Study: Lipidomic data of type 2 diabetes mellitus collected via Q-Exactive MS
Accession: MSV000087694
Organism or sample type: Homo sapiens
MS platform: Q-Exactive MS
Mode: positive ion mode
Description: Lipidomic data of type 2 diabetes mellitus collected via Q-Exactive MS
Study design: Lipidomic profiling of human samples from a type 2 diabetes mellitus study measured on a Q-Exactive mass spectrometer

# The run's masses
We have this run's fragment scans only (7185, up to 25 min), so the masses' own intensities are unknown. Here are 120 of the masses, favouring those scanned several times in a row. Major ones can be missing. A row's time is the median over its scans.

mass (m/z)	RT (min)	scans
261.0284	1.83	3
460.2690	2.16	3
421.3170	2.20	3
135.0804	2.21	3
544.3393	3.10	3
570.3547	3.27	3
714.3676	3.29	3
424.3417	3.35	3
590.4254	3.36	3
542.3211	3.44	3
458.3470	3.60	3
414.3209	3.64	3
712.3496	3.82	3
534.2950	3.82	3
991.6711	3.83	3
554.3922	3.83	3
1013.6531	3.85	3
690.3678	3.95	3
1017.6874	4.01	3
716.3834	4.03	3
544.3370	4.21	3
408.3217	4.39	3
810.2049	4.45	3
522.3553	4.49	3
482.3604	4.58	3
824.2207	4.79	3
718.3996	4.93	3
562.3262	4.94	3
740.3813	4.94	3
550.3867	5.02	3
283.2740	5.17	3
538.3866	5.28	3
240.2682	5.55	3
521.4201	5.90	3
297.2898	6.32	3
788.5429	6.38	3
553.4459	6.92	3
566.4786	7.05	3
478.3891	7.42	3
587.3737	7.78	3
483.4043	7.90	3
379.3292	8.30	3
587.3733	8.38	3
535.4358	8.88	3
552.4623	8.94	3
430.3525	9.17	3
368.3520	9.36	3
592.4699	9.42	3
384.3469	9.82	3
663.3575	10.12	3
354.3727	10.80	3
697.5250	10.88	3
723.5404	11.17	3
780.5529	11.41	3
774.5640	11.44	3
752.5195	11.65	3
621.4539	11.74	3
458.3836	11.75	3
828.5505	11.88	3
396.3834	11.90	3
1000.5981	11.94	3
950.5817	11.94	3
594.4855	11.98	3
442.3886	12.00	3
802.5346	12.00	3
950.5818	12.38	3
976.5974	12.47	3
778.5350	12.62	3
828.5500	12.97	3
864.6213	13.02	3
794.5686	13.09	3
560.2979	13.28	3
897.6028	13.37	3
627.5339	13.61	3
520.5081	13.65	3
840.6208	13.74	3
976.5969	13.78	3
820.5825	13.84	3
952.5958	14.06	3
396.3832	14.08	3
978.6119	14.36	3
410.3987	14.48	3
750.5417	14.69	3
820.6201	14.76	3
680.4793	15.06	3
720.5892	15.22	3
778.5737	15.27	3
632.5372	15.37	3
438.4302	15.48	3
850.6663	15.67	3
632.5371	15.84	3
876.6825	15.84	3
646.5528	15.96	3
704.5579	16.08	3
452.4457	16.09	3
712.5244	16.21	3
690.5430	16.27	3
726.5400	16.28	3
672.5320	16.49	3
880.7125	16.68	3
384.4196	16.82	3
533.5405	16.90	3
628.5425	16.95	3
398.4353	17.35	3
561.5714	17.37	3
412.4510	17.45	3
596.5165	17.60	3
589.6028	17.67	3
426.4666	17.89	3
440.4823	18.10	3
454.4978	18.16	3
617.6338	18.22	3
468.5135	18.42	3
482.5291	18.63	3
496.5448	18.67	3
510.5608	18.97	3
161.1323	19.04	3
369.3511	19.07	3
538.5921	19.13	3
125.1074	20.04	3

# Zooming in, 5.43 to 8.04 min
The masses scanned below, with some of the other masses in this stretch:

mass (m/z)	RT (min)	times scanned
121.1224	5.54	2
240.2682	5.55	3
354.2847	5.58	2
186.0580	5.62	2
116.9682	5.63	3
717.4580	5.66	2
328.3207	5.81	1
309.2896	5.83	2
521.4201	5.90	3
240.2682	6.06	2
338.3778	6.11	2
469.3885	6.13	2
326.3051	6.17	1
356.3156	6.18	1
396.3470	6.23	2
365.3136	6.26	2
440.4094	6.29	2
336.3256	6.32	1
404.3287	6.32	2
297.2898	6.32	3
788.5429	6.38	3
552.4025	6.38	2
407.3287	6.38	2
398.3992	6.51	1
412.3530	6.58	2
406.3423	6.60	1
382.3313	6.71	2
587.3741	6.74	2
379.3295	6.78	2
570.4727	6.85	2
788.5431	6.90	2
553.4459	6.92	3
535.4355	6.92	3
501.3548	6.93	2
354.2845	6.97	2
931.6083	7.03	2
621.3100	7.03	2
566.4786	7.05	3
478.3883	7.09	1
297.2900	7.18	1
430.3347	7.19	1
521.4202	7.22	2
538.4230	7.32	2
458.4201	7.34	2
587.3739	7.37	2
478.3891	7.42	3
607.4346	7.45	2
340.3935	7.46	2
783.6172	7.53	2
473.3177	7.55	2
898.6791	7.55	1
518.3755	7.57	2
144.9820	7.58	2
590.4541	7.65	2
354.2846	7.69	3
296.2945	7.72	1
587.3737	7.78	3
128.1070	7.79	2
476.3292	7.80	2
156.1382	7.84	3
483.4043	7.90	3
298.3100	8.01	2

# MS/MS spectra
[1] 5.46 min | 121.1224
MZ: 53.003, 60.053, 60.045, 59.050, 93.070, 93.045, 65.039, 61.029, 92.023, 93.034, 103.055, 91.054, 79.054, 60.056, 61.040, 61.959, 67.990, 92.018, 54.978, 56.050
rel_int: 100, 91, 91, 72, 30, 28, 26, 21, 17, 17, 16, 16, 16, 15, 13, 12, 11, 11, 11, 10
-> Unknown.

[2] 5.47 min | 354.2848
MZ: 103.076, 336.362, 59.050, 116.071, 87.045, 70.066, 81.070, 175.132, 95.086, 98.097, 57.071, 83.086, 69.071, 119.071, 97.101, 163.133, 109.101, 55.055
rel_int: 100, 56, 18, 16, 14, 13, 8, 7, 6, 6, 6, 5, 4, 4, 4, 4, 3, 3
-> Ion C17H40NO6+, likely [M+NH4]+ of C17H36O6; structure open. (p = 0.85). Class: Organooxygen compounds.
Ranked candidates for C17H36O6 [M+NH4]+: 48% CCCCOCCOCCOCOCCOCCOCCCC; 5% CC(C)COCCOCCOCOCCOCCOCC(C)C; 47% none of these
Peak assignments: m/z 103.076 C5H11O2+; m/z 95.086 C7H11+; m/z 87.045 C4H7O2+; m/z 83.086 C6H11+; m/z 81.070 C6H9+; m/z 69.071 C5H9+; m/z 59.050 C3H7O+; m/z 57.071 C4H9+

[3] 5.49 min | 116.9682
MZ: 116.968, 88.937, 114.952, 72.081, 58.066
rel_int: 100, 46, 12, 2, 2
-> Likely inorganic or metal-containing ion. (p = 0.80)

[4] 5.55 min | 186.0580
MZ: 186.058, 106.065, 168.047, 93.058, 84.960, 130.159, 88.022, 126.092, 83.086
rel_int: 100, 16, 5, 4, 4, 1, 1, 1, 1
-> Ion formula probably C8H12NO2S+. (p = 0.62).
Peak assignments: m/z 186.058 C8H12NO2S+ precursor; m/z 126.092 C7H12NO+; m/z 106.065 C7H8N+; m/z 93.058 C6H7N+•; m/z 88.022 C3H6NS+

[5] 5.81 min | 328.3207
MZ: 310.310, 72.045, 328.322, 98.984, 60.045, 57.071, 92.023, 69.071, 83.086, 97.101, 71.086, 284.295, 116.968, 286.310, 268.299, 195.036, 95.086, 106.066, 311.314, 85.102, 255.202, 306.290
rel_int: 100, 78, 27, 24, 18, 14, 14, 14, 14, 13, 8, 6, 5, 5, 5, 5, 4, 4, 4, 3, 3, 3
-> Ion C20H42NO2+, likely [M+H]+ of C20H41NO2; structure open. (p = 0.95).
Peak assignments: m/z 328.322 C20H42NO2+ precursor; m/z 310.310 C20H40NO+; m/z 284.295 C18H38NO+; m/z 97.101 C7H13+; m/z 95.086 C7H11+; m/z 83.086 C6H11+; m/z 72.045 C3H6NO+; m/z 71.086 C5H11+; m/z 69.071 C5H9+; m/z 60.045 C2H6NO+; m/z 57.071 C4H9+

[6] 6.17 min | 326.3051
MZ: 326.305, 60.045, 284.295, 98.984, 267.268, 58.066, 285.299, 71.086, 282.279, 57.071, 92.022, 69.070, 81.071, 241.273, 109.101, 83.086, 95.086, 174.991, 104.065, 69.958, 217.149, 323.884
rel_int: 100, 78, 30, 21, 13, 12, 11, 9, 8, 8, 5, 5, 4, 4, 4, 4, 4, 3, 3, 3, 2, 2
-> Composition C20H40NO2+; not identified further. (p = 1.00).
Peak assignments: m/z 326.305 C20H40NO2+ precursor; m/z 284.295 C18H38NO+; m/z 267.268 C18H35O+; m/z 109.101 C8H13+; m/z 95.086 C7H11+; m/z 83.086 C6H11+; m/z 81.071 C6H9+; m/z 71.086 C5H11+; m/z 69.070 C5H9+; m/z 60.045 C2H6NO+; m/z 58.066 C3H8N+; m/z 57.071 C4H9+

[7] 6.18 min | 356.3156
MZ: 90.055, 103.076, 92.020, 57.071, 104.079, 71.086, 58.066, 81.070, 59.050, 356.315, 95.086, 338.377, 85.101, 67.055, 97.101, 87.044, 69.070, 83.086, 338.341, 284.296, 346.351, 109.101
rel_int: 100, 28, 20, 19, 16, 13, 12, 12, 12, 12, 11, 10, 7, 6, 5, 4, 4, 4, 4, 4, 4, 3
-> Ion C21H42NO3+, likely [M+H]+ of C21H41NO3; structure open. (p = 0.96). Class: Carboxylic acids and derivatives.
Peak assignments: m/z 356.315 C21H42NO3+ precursor; m/z 103.076 C5H11O2+; m/z 97.101 C7H13+; m/z 95.086 C7H11+; m/z 90.055 C3H8NO2+; m/z 87.044 C4H7O2+; m/z 85.101 C6H13+; m/z 81.070 C6H9+; m/z 71.086 C5H11+; m/z 69.070 C5H9+; m/z 67.055 C5H7+; m/z 59.050 C3H7O+; m/z 58.066 C3H8N+; m/z 57.071 C4H9+

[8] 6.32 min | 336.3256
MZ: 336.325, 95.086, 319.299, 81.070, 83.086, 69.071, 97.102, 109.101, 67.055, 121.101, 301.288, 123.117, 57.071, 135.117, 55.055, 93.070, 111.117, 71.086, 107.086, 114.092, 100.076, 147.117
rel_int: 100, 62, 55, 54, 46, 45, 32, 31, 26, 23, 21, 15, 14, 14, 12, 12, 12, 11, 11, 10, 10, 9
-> Ion C22H42NO+, likely [M+H]+ of C22H41NO; structure open. (p = 0.93).
Peak assignments: m/z 336.325 C22H42NO+ precursor; m/z 147.117 C11H15+; m/z 135.117 C10H15+; m/z 123.117 C9H15+; m/z 121.101 C9H13+; m/z 114.092 C6H12NO+; m/z 111.117 C8H15+; m/z 109.101 C8H13+; m/z 107.086 C8H11+; m/z 100.076 C5H10NO+; m/z 97.102 C7H13+; m/z 95.086 C7H11+; m/z 93.070 C7H9+; m/z 83.086 C6H11+; m/z 81.070 C6H9+; m/z 71.086 C5H11+; m/z 69.071 C5H9+; m/z 67.055 C5H7+; m/z 57.071 C4H9+; m/z 55.055 C4H7+

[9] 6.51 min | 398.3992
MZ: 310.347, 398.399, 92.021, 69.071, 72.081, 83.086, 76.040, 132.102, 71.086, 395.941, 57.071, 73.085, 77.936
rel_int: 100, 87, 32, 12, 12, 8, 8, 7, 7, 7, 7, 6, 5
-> Ion C25H52NO2+, likely [M+H]+ of C25H51NO2; structure open. (p = 0.76).
Peak assignments: m/z 398.399 C25H52NO2+ precursor; m/z 310.347 C21H44N+; m/z 132.102 C6H14NO2+; m/z 83.086 C6H11+; m/z 76.040 C2H6NO2+; m/z 72.081 C4H10N+; m/z 71.086 C5H11+; m/z 69.071 C5H9+; m/z 57.071 C4H9+

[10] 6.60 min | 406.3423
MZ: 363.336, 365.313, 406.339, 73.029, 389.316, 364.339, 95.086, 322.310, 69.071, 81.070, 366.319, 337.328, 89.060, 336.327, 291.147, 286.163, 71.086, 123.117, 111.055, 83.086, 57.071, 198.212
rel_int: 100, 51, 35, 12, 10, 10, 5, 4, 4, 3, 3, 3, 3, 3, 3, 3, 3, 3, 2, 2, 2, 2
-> Ion formula probably C24H44N3O2+.

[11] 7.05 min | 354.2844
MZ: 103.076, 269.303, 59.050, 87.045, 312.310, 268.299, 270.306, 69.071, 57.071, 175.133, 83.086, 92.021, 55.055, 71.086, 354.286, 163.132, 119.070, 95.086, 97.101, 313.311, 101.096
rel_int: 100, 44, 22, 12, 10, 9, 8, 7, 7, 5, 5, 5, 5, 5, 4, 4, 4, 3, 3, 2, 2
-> Ion C17H40NO6+, likely [M+NH4]+ of C17H36O6; structure open. (p = 0.89). Class: Organooxygen compounds.
Ranked candidates for C17H36O6 [M+NH4]+: 40% CCCCOCCOCCOCOCCOCCOCCCC; 60% none of these
Peak assignments: m/z 354.286 C17H40NO6+ precursor; m/z 175.133 C9H19O3+; m/z 103.076 C5H11O2+; m/z 87.045 C4H7O2+; m/z 83.086 C6H11+; m/z 71.086 C5H11+; m/z 69.071 C5H9+; m/z 59.050 C3H7O+; m/z 57.071 C4H9+; m/z 55.055 C4H7+

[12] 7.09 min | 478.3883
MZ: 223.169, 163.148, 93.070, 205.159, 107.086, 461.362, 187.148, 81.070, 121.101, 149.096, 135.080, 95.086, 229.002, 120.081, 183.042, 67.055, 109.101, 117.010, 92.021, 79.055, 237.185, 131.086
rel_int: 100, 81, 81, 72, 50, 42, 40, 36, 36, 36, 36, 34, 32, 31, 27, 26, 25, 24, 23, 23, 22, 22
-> Ion formula probably C29H52NO4+. (p = 0.52).
Peak assignments: m/z 237.185 C15H25O2+; m/z 223.169 C14H23O2+; m/z 205.159 C14H21O+; m/z 187.148 C14H19+; m/z 163.148 C12H19+; m/z 149.096 C10H13O+; m/z 135.080 C9H11O+; m/z 131.086 C10H11+; m/z 121.101 C9H13+; m/z 109.101 C8H13+; m/z 107.086 C8H11+; m/z 95.086 C7H11+; m/z 93.070 C7H9+; m/z 81.070 C6H9+; m/z 79.055 C6H7+; m/z 67.055 C5H7+

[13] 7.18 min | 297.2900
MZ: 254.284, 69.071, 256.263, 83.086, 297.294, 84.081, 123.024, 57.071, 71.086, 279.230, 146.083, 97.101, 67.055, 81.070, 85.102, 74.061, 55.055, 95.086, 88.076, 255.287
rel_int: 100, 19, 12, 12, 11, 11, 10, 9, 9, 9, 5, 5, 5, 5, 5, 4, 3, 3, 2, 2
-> [M+H]+ of C18H36N2O; a weak lead is [(Z)-heptadec-8-enyl]urea, CCCCCCCCC=CCCCCCCCNC(N)=O or something close to it. (p = 0.52).
Peak assignments: m/z 297.294 C18H37N2O+ precursor; m/z 254.284 C17H36N+; m/z 97.101 C7H13+; m/z 85.102 C6H13+; m/z 84.081 C5H10N+; m/z 83.086 C6H11+; m/z 81.070 C6H9+; m/z 71.086 C5H11+; m/z 69.071 C5H9+; m/z 67.055 C5H7+; m/z 57.071 C4H9+

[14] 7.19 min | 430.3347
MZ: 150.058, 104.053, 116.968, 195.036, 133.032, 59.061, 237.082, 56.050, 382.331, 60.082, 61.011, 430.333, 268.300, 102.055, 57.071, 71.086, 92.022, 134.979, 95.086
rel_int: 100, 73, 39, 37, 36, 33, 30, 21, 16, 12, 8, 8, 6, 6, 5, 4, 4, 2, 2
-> Ion C24H48NO3S+, likely [M+H]+ of C24H47NO3S; structure open. (p = 0.99). Class: Carboxylic acids and derivatives.
Ranked candidates for C24H47NO3S [M+H]+: 12% Met-C19:0, CCCCCCCCCCCCCCCCCCC(=O)NC(CCSC)C(=O)O (in silico); 88% none of these
Peak assignments: m/z 430.333 C24H48NO3S+ precursor; m/z 268.300 C18H38N+; m/z 150.058 C5H12NO2S+; m/z 133.032 C5H9O2S+; m/z 104.053 C4H10NS+; m/z 102.055 C4H8NO2+; m/z 71.086 C5H11+; m/z 61.011 C2H5S+; m/z 60.082 C3H10N+; m/z 57.071 C4H9+; m/z 56.050 C3H6N+

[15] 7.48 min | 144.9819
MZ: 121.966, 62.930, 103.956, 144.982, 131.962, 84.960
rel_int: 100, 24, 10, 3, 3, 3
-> Likely inorganic or metal-containing ion. (p = 0.80)

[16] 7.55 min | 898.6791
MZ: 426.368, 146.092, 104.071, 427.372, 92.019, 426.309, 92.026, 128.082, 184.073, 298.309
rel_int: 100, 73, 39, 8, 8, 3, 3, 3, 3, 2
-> By mass alone: 146.092 C5H12N3O2+, 104.071 C4H10NO2+.

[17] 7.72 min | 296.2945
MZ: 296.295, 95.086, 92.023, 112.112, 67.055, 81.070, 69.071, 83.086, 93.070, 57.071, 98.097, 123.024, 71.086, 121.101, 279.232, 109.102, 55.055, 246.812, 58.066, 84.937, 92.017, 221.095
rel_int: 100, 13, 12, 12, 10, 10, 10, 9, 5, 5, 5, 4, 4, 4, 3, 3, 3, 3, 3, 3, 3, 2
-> Composition C19H38NO+; not identified further. (p = 0.99).
Peak assignments: m/z 296.295 C19H38NO+ precursor; m/z 121.101 C9H13+; m/z 112.112 C7H14N+; m/z 109.102 C8H13+; m/z 98.097 C6H12N+; m/z 95.086 C7H11+; m/z 93.070 C7H9+; m/z 83.086 C6H11+; m/z 81.070 C6H9+; m/z 71.086 C5H11+; m/z 69.071 C5H9+; m/z 67.055 C5H7+; m/z 58.066 C3H8N+; m/z 57.071 C4H9+; m/z 55.055 C4H7+

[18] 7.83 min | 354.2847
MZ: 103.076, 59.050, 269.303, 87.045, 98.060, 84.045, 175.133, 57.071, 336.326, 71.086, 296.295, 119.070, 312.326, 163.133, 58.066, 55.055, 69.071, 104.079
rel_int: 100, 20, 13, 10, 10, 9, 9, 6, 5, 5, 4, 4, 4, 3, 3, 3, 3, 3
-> Ion C17H40NO6+, likely [M+NH4]+ of C17H36O6; structure open. (p = 0.91). Class: Organooxygen compounds.
Ranked candidates for C17H36O6 [M+NH4]+: 41% CCCCOCCOCCOCOCCOCCOCCCC; 59% none of these
Peak assignments: m/z 175.133 C9H19O3+; m/z 103.076 C5H11O2+; m/z 87.045 C4H7O2+; m/z 71.086 C5H11+; m/z 59.050 C3H7O+; m/z 57.071 C4H9+

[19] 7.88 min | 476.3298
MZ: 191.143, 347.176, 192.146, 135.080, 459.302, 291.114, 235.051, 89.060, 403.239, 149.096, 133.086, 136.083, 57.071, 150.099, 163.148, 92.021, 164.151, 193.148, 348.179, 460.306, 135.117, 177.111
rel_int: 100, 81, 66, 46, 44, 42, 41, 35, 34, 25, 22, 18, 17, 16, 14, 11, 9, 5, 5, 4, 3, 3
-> Ion formula probably C28H47NO3P+. A better scan would help confirm this.

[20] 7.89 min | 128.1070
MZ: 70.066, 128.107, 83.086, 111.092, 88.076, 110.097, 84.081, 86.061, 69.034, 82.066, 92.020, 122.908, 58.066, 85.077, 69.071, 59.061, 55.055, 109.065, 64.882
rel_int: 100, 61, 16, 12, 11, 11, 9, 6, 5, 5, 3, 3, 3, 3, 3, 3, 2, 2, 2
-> Composition C7H14NO+; not identified further. (p = 0.99).
Peak assignments: m/z 128.107 C7H14NO+ precursor; m/z 110.097 C7H12N+; m/z 88.076 C4H10NO+; m/z 86.061 C4H8NO+; m/z 84.081 C5H10N+; m/z 83.086 C6H11+; m/z 82.066 C5H8N+; m/z 70.066 C4H8N+; m/z 69.034 C4H5O+

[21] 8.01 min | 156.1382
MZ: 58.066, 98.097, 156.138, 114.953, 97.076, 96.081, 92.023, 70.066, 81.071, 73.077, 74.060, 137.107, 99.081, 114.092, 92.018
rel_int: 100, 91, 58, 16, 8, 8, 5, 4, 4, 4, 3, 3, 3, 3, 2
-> [M+H]+ of C9H17NO; best candidate, uncertain: Triacetonamine, CC1(C)CC(=O)CC(C)(C)N1. (p = 0.66).
Ranked candidates for C9H17NO [M+H]+: 66% Triacetonamine, CC1(C)CC(=O)CC(C)(C)N1; 34% none of these
Peak assignments: m/z 156.138 C9H18NO+ precursor; m/z 98.097 C6H12N+; m/z 96.081 C6H10N+; m/z 81.071 C6H9+; m/z 70.066 C4H8N+; m/z 58.066 C3H8N+

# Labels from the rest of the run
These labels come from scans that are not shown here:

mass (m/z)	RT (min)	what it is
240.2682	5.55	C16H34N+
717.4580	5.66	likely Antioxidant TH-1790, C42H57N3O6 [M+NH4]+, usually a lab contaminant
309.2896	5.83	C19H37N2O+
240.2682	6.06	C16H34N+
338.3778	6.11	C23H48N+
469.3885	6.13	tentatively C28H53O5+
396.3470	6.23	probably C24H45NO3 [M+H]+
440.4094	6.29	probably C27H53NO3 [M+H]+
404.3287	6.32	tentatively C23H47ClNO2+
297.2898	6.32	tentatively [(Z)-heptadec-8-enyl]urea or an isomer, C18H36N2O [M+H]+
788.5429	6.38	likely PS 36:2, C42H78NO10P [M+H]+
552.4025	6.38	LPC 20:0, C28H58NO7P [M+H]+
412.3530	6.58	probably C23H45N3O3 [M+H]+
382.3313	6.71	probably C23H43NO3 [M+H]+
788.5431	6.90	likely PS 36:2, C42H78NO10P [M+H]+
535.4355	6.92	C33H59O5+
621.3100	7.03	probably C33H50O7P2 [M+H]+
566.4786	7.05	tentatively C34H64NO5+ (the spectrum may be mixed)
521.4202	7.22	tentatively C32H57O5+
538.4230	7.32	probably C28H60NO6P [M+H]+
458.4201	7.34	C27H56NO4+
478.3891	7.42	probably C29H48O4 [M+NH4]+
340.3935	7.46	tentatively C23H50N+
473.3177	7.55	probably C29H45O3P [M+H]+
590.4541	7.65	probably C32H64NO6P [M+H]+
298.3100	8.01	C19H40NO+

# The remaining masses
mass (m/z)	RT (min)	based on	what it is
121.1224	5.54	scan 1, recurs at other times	unknown (perhaps background, or a peak's tail)
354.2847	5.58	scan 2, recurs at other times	probably C17H36O6 [M+NH4]+ (perhaps background, or a peak's tail)
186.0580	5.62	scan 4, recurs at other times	tentatively C8H12NO2S+ (perhaps background, or a peak's tail)
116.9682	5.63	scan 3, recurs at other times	probably an inorganic or metal-containing ion (perhaps background, or a peak's tail)
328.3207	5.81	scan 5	probably C20H41NO2 [M+H]+
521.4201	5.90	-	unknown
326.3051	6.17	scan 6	C20H40NO2+
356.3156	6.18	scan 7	probably C21H41NO3 [M+H]+
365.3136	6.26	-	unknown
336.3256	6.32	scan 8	probably C22H41NO [M+H]+
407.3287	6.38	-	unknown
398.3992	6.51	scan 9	probably C25H51NO2 [M+H]+
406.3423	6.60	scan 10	tentatively C24H44N3O2+
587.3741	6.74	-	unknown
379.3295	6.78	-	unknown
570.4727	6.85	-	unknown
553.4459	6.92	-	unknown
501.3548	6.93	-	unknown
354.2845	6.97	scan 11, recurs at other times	probably C17H36O6 [M+NH4]+ (perhaps background, or a peak's tail)
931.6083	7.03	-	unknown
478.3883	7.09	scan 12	tentatively C29H52NO4+
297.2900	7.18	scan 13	tentatively [(Z)-heptadec-8-enyl]urea or an isomer, C18H36N2O [M+H]+
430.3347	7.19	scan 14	probably C24H47NO3S [M+H]+
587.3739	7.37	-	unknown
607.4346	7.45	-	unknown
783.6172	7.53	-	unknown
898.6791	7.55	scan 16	unknown
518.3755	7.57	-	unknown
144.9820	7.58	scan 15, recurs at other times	probably an inorganic or metal-containing ion (perhaps background, or a peak's tail)
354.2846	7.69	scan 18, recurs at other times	probably C17H36O6 [M+NH4]+ (perhaps background, or a peak's tail)
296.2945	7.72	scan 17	C19H38NO+
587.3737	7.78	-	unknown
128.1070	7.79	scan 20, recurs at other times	C7H14NO+ (perhaps background, or a peak's tail)
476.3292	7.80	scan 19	tentatively C28H47NO3P+
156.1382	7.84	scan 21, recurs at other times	tentatively Triacetonamine, C9H17NO [M+H]+, usually a lab contaminant (perhaps background, or a peak's tail)
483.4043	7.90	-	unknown